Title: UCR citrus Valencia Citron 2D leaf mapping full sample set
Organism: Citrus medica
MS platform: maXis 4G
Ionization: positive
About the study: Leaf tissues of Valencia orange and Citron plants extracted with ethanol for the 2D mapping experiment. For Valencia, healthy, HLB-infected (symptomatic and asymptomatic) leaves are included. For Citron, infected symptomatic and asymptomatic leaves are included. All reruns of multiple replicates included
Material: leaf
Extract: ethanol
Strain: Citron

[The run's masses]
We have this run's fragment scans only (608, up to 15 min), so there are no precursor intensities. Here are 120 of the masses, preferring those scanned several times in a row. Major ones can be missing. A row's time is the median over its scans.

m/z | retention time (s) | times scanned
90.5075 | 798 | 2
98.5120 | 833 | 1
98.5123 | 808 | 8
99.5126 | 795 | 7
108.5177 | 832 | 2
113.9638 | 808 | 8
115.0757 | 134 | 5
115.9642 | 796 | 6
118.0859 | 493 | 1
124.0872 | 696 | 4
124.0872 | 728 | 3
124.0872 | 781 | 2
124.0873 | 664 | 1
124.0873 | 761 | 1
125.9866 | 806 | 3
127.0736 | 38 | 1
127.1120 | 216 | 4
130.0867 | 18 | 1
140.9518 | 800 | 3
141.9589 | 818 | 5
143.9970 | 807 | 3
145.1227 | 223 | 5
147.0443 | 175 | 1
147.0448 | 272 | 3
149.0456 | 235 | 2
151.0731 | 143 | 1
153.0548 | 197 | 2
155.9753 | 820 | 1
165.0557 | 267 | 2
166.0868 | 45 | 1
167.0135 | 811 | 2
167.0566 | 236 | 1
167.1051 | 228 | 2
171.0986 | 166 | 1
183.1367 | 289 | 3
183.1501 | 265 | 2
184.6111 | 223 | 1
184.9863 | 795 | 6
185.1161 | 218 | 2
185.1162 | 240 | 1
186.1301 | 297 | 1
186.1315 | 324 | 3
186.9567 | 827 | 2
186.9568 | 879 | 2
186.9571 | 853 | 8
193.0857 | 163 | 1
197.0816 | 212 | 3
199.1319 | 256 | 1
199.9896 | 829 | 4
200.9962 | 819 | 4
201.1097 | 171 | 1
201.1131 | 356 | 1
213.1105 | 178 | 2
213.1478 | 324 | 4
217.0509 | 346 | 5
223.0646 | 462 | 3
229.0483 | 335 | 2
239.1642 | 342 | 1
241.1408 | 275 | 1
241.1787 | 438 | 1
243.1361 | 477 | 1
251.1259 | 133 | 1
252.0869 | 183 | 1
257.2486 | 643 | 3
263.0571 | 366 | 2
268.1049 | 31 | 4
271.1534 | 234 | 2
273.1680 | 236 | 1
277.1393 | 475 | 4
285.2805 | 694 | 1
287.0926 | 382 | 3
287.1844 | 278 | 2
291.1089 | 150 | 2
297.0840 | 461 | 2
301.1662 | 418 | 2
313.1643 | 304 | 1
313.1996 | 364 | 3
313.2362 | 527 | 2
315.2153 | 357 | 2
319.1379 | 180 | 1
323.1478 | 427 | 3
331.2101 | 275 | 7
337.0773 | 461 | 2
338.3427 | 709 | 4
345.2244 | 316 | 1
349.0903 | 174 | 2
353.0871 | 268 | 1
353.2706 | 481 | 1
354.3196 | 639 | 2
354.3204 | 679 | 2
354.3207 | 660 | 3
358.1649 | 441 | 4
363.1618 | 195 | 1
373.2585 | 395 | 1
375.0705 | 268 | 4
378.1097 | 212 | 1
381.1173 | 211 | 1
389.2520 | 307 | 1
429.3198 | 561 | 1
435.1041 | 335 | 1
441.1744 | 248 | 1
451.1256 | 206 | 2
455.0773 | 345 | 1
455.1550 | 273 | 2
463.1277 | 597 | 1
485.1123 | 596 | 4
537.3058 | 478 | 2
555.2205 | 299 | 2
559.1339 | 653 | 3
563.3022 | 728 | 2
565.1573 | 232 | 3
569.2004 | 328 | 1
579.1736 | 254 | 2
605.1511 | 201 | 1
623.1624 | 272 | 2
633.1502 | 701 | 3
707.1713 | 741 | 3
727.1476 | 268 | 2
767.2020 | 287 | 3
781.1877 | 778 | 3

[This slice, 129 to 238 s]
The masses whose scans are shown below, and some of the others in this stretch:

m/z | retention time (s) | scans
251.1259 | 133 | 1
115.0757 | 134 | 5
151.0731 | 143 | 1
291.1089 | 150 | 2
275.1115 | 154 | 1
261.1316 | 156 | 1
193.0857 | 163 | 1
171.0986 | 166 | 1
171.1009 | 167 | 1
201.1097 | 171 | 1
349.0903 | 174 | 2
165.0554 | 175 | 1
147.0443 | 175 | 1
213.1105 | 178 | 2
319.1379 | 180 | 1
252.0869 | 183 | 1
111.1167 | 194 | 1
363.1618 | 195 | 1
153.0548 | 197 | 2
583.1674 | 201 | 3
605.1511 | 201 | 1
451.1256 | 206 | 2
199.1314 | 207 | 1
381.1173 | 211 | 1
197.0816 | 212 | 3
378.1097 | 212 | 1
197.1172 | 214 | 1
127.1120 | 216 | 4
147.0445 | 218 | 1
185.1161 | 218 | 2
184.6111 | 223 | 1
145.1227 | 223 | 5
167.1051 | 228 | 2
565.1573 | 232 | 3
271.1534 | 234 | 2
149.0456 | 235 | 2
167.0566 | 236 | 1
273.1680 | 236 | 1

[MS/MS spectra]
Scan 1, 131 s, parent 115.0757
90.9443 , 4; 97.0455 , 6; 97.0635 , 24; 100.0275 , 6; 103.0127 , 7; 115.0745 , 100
Ion C6H11O2+, likely [M+H]+ of C6H10O2; structure open. Estimated probability 0.92.
Ranked candidates for C6H10O2 [M+H]+: Gamma-Caprolactone, CCC1CCC(=O)O1 (27%) | other (73%)
Peaks: m/z 97.0635 C6H9O+ loss of H2O | m/z 115.0745 precursor

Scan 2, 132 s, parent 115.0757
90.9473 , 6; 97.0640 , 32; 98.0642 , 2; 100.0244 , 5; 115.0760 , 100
Ion C6H11O2+, likely [M+H]+ of C6H10O2; structure open. Estimated probability 0.92.
Ranked candidates for C6H10O2 [M+H]+: Hexane-2,5-dione, CC(=O)CCC(C)=O (18%) | 5-Hexanolide, CC1CCCC(=O)O1 (4%) | Gamma-Caprolactone, CCC1CCC(=O)O1 (3%) | other (75%)
Peaks: m/z 97.0640 C6H9O+ loss of H2O | m/z 115.0760 precursor

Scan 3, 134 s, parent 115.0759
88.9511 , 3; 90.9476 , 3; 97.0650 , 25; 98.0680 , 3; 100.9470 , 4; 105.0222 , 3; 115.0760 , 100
Ion C6H11O2+, likely [M+H]+ of C6H10O2; structure open. Estimated probability 0.94.
Ranked candidates for C6H10O2 [M+H]+: Caprolactone, O=C1CCCCCO1 (31%) | 5-Hexanolide, CC1CCCC(=O)O1 (4%) | Hexane-2,5-dione, CC(=O)CCC(C)=O (4%) | Gamma-Caprolactone, CCC1CCC(=O)O1 (3%) | other (58%)
Peaks: m/z 97.0650 C6H9O+ loss of H2O | m/z 115.0760 precursor

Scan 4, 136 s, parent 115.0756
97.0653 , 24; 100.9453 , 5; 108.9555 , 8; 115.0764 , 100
Ion C6H11O2+, likely [M+H]+ of C6H10O2; structure open. Estimated probability 0.92.
Ranked candidates for C6H10O2 [M+H]+: Caprolactone, O=C1CCCCCO1 (8%) | Gamma-Caprolactone, CCC1CCC(=O)O1 (5%) | 5-Hexanolide, CC1CCCC(=O)O1 (3%) | other (84%)
Peaks: m/z 97.0653 C6H9O+ loss of H2O | m/z 115.0764 precursor

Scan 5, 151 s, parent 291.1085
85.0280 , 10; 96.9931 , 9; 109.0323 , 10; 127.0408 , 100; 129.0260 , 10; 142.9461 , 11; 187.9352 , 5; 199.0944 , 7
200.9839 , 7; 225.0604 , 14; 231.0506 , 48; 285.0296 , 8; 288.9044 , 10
Candidate ion formulas, none certain: C13H15N4O4+, score 0.40.

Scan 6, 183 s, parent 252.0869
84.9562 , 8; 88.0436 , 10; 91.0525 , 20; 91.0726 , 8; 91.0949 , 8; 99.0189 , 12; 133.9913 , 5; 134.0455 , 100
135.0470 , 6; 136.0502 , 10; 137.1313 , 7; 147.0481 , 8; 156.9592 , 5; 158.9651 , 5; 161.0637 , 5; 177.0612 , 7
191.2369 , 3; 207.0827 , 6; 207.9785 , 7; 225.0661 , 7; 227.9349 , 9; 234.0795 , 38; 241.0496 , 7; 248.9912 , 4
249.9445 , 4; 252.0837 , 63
[M+H]+ of C12H13NO5; best candidate, uncertain: Phenylacetylaspartic acid, O=C(O)CC(NC(=O)Cc1ccccc1)C(=O)O. Estimated probability 0.52. Likely class: Carboxylic acids and derivatives.
Ranked candidates for C12H13NO5 [M+H]+: Phenylacetylaspartic acid, O=C(O)CC(NC(=O)Cc1ccccc1)C(=O)O (52%) | other (48%)
Peaks: m/z 134.0455 C4H8NO4+ | m/z 252.0837 precursor

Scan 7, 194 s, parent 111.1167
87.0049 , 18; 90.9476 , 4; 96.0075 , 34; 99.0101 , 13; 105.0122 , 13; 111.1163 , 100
Ion formula probably C8H15+.

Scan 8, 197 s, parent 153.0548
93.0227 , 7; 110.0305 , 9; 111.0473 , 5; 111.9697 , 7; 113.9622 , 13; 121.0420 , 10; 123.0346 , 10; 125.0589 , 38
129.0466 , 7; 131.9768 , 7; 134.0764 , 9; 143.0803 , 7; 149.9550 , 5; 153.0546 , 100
Ion C8H9O3+, likely [M+H]+ of C8H8O3; structure open.

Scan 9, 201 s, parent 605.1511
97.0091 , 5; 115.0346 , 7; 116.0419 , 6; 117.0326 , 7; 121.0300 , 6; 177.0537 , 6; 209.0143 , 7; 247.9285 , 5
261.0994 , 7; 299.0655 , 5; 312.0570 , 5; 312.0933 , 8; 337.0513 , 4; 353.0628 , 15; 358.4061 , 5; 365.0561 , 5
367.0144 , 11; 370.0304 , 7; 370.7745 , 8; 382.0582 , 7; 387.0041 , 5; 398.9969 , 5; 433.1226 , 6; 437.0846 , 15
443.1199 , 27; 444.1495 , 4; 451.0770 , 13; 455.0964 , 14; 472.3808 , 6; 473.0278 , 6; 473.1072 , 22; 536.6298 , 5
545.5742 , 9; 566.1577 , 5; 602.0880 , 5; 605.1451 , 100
Ion formula probably C26H30NaO15+. This ion alone may not settle the call. Estimated probability 0.87.
Peaks: m/z 117.0326 C8H5O+ | m/z 177.0537 C10H9O3+ | m/z 299.0655 C18H12NaO3+ | m/z 337.0513 C13H14NaO9+ | m/z 365.0561 C9H17O15+ | m/z 367.0144 C11H11O14+ | m/z 433.1226 C23H22NaO7+ | m/z 443.1199 C19H23O12+ | m/z 473.0278 C19H14NaO13+ | m/z 605.1451 precursor

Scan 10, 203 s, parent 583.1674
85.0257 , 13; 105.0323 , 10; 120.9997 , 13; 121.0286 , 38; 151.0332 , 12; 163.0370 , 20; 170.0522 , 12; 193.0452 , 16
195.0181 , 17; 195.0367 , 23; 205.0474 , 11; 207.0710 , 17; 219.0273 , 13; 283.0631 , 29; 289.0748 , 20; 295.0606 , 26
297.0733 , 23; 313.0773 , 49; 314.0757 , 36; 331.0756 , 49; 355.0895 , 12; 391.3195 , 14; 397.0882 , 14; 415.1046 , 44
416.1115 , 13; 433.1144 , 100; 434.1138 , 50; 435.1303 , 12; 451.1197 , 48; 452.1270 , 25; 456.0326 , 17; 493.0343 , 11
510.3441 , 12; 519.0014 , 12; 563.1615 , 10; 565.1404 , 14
Composition C26H31O15+; not identified further. Estimated probability 0.93.
Peaks: m/z 105.0323 C7H5O+ | m/z 121.0286 C7H5O2+ | m/z 205.0474 C11H9O4+ | m/z 219.0273 C11H7O5+ | m/z 283.0631 C9H15O10+ | m/z 289.0748 C8H17O11+ | m/z 295.0606 C17H11O5+ | m/z 297.0733 C17H13O5+ | m/z 313.0773 C10H17O11+ | m/z 451.1197 C21H23O11+

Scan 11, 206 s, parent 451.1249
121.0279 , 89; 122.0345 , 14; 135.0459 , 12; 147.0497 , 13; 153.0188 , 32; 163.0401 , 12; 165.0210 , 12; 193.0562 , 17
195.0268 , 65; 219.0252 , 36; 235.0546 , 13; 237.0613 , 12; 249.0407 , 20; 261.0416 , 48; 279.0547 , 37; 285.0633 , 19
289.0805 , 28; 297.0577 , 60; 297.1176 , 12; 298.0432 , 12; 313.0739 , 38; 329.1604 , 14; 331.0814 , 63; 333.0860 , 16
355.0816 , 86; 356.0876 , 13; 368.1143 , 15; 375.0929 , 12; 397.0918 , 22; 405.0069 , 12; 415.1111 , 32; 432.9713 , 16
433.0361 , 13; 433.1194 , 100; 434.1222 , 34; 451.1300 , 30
Ion C21H23O11+, likely [M+H]+ of C21H22O11; structure open. Estimated probability 0.81.
Ranked candidates for C21H22O11 [M+H]+: 6C-glucosyl-2-hydroxynaringenin, O=C(CC(=O)c1c(O)cc(O)c(C2OC(CO)C(O)C(O)C2O)c1O)c1ccc(O)cc1 (10%) | O=C1CC(c2ccc(O)c(O)c2)Oc2cc(O)c(C3OC(CO)C(O)C(O)C3O)c(O)c21 (7%) | Eriodictyol-8-glucoside, O=C1CC(c2ccc(O)c(O)c2)Oc2c1c(O)cc(O)c2C1OC(CO)C(O)C(O)C1O (4%) | other (79%)
Peaks: m/z 121.0279 C7H5O2+ | m/z 153.0188 C7H5O4+ | m/z 195.0268 C9H7O5+ | m/z 237.0613 C8H13O8+ | m/z 249.0407 C12H9O6+ | m/z 297.0577 C13H13O8+ | m/z 313.0739 C10H17O11+ | m/z 331.0814 C17H15O7+ | m/z 355.0816 C19H15O7+ | m/z 375.0929 C15H19O11+ loss of C6H4 | m/z 397.0918 C21H17O8+ loss of 3 H2O

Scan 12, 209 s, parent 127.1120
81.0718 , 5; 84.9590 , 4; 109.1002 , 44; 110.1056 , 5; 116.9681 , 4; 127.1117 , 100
Composition C8H15O+; not identified further. Estimated probability 0.99.
Peaks: m/z 109.1002 C8H13+ loss of H2O | m/z 127.1117 precursor

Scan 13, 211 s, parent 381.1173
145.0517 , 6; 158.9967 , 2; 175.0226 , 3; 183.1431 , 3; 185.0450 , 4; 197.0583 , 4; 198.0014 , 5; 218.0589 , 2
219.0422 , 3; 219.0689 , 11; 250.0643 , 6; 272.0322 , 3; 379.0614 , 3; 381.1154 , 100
Candidate ion formulas, none certain: C12H22N4O8P+, score 0.08.

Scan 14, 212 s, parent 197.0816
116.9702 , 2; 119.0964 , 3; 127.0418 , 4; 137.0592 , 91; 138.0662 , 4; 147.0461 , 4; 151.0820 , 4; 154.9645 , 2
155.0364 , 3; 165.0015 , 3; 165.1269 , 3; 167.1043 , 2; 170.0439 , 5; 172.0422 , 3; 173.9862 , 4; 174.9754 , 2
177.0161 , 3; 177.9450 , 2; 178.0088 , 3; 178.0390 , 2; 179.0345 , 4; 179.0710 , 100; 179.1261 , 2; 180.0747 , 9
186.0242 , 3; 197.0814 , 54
Ion C10H13O4+, likely [M+H]+ of C10H12O4; structure open. A better scan would help confirm this. Estimated probability 0.78.
Peaks: m/z 137.0592 C8H9O2+ loss of C2H4O2 | m/z 179.0710 C10H11O3+ loss of H2O | m/z 197.0814 precursor

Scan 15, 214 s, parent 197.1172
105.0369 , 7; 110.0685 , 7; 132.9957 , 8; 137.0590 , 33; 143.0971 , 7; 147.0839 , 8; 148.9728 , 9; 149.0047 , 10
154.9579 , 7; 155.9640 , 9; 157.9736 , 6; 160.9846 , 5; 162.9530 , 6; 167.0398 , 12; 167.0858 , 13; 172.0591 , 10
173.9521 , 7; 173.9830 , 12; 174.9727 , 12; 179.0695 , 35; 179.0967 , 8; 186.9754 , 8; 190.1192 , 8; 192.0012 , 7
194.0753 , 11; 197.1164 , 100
Ion formula probably C11H17O3+.

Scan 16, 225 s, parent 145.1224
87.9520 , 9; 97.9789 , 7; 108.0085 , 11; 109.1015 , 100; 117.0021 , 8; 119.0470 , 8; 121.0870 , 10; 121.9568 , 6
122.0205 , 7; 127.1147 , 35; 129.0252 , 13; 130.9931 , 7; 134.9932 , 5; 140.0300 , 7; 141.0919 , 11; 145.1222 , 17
Ion C8H17O2+, likely [M+H]+ of C8H16O2; structure open. Estimated probability 0.83.
Peaks: m/z 109.1015 C8H13+ loss of 2 H2O | m/z 145.1222 precursor

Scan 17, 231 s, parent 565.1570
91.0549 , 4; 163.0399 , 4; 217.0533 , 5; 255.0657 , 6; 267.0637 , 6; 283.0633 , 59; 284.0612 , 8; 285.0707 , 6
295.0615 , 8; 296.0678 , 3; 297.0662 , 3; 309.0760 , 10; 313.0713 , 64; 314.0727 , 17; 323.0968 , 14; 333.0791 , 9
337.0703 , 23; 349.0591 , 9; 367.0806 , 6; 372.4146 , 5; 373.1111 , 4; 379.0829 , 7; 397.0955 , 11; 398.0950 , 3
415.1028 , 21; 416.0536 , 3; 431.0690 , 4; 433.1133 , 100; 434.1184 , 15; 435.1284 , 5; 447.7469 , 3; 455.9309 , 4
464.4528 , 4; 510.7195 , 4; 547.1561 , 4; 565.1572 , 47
Ion C26H29O14+, likely [M+H]+ of C26H28O14; structure open. Estimated probability 0.96. Likely class: Flavonoids.
Ranked candidates for C26H28O14 [M+H]+: Isovitexin 2''-O-arabinoside, O=c1cc(-c2ccc(O)cc2)oc2cc(O)c(C3OC(CO)C(O)C(O)C3OC3OCC(O)C(O)C3O)c(O)c12 (10%) | O=c1cc(-c2ccc(O)cc2)oc2c(C3OC(CO)C(O)C(O)C3OC3OCC(O)C(O)C3O)c(O)cc(O)c12 (6%) | O=c1cc(-c2ccc(O)cc2)oc2c(C3OC(CO)C(O)C(O)C3OC3OC(CO)C(O)C3O)c(O)cc(O)c12 (4%) | other (80%)
Peaks: m/z 163.0399 C9H7O3+ | m/z 217.0533 C5H13O9+ | m/z 255.0657 C15H11O4+ | m/z 267.0637 C16H11O4+ | m/z 283.0633 C9H15O10+ | m/z 295.0615 C17H11O5+ | m/z 309.0760 C18H13O5+ | m/z 313.0713 C17H13O6+ | m/z 323.0968 C12H19O10+ | m/z 333.0791 C13H17O10+ | m/z 337.0703 C19H13O6+ | m/z 349.0591 C9H17O14+ | m/z 367.0806 C20H15O7+ | m/z 373.1111 C16H21O10+ | m/z 379.0829 C14H19O12+ | m/z 397.0955 C14H21O13+ | m/z 415.1028 C21H19O9+ | m/z 433.1133 C21H21O10+ | m/z 435.1284 C21H23O10+ | m/z 565.1572 precursor

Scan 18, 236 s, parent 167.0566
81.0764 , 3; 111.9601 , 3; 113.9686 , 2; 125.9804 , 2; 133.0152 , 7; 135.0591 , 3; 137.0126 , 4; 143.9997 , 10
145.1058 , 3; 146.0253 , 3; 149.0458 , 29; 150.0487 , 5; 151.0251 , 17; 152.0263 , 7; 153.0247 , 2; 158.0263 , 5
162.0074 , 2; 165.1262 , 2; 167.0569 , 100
Ion formula probably C6H7N4O2+. Estimated probability 0.56.
Peaks: m/z 149.0458 C6H5N4O+ loss of H2O | m/z 151.0251 C5H3N4O2+ loss of CH4 | m/z 167.0569 precursor

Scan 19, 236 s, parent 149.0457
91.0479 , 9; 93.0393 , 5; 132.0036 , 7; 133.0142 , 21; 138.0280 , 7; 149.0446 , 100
Ion formula probably C6H5N4O+.

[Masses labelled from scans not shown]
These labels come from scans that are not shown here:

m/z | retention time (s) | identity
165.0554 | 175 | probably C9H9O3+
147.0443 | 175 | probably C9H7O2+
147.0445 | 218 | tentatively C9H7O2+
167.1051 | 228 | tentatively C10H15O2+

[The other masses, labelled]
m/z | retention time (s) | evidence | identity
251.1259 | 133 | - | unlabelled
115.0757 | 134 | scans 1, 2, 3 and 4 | probably C6H10O2 [M+H]+
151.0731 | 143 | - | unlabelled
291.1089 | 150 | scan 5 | unlabelled
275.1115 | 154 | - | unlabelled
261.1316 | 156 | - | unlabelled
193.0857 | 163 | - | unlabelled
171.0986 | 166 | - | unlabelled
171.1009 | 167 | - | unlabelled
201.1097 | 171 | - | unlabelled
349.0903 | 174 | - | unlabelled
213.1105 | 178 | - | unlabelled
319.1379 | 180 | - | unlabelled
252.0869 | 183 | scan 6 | tentatively Phenylacetylaspartic acid, C12H13NO5 [M+H]+
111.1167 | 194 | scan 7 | tentatively C8H15+
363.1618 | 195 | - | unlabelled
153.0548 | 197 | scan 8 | probably C8H8O3 [M+H]+
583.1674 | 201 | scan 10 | C26H31O15+
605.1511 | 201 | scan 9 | tentatively C26H30NaO15+
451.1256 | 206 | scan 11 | probably C21H22O11 [M+H]+
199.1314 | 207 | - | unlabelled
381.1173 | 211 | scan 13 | unlabelled
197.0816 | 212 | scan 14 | probably C10H12O4 [M+H]+
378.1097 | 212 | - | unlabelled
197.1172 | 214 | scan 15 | tentatively C11H17O3+
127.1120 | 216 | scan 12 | C8H15O+
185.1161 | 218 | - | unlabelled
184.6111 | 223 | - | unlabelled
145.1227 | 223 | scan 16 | probably C8H16O2 [M+H]+
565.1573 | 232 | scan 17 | probably C26H28O14 [M+H]+
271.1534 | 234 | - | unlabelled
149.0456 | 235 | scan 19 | tentatively C6H5N4O+
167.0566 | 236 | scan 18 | tentatively C6H7N4O2+
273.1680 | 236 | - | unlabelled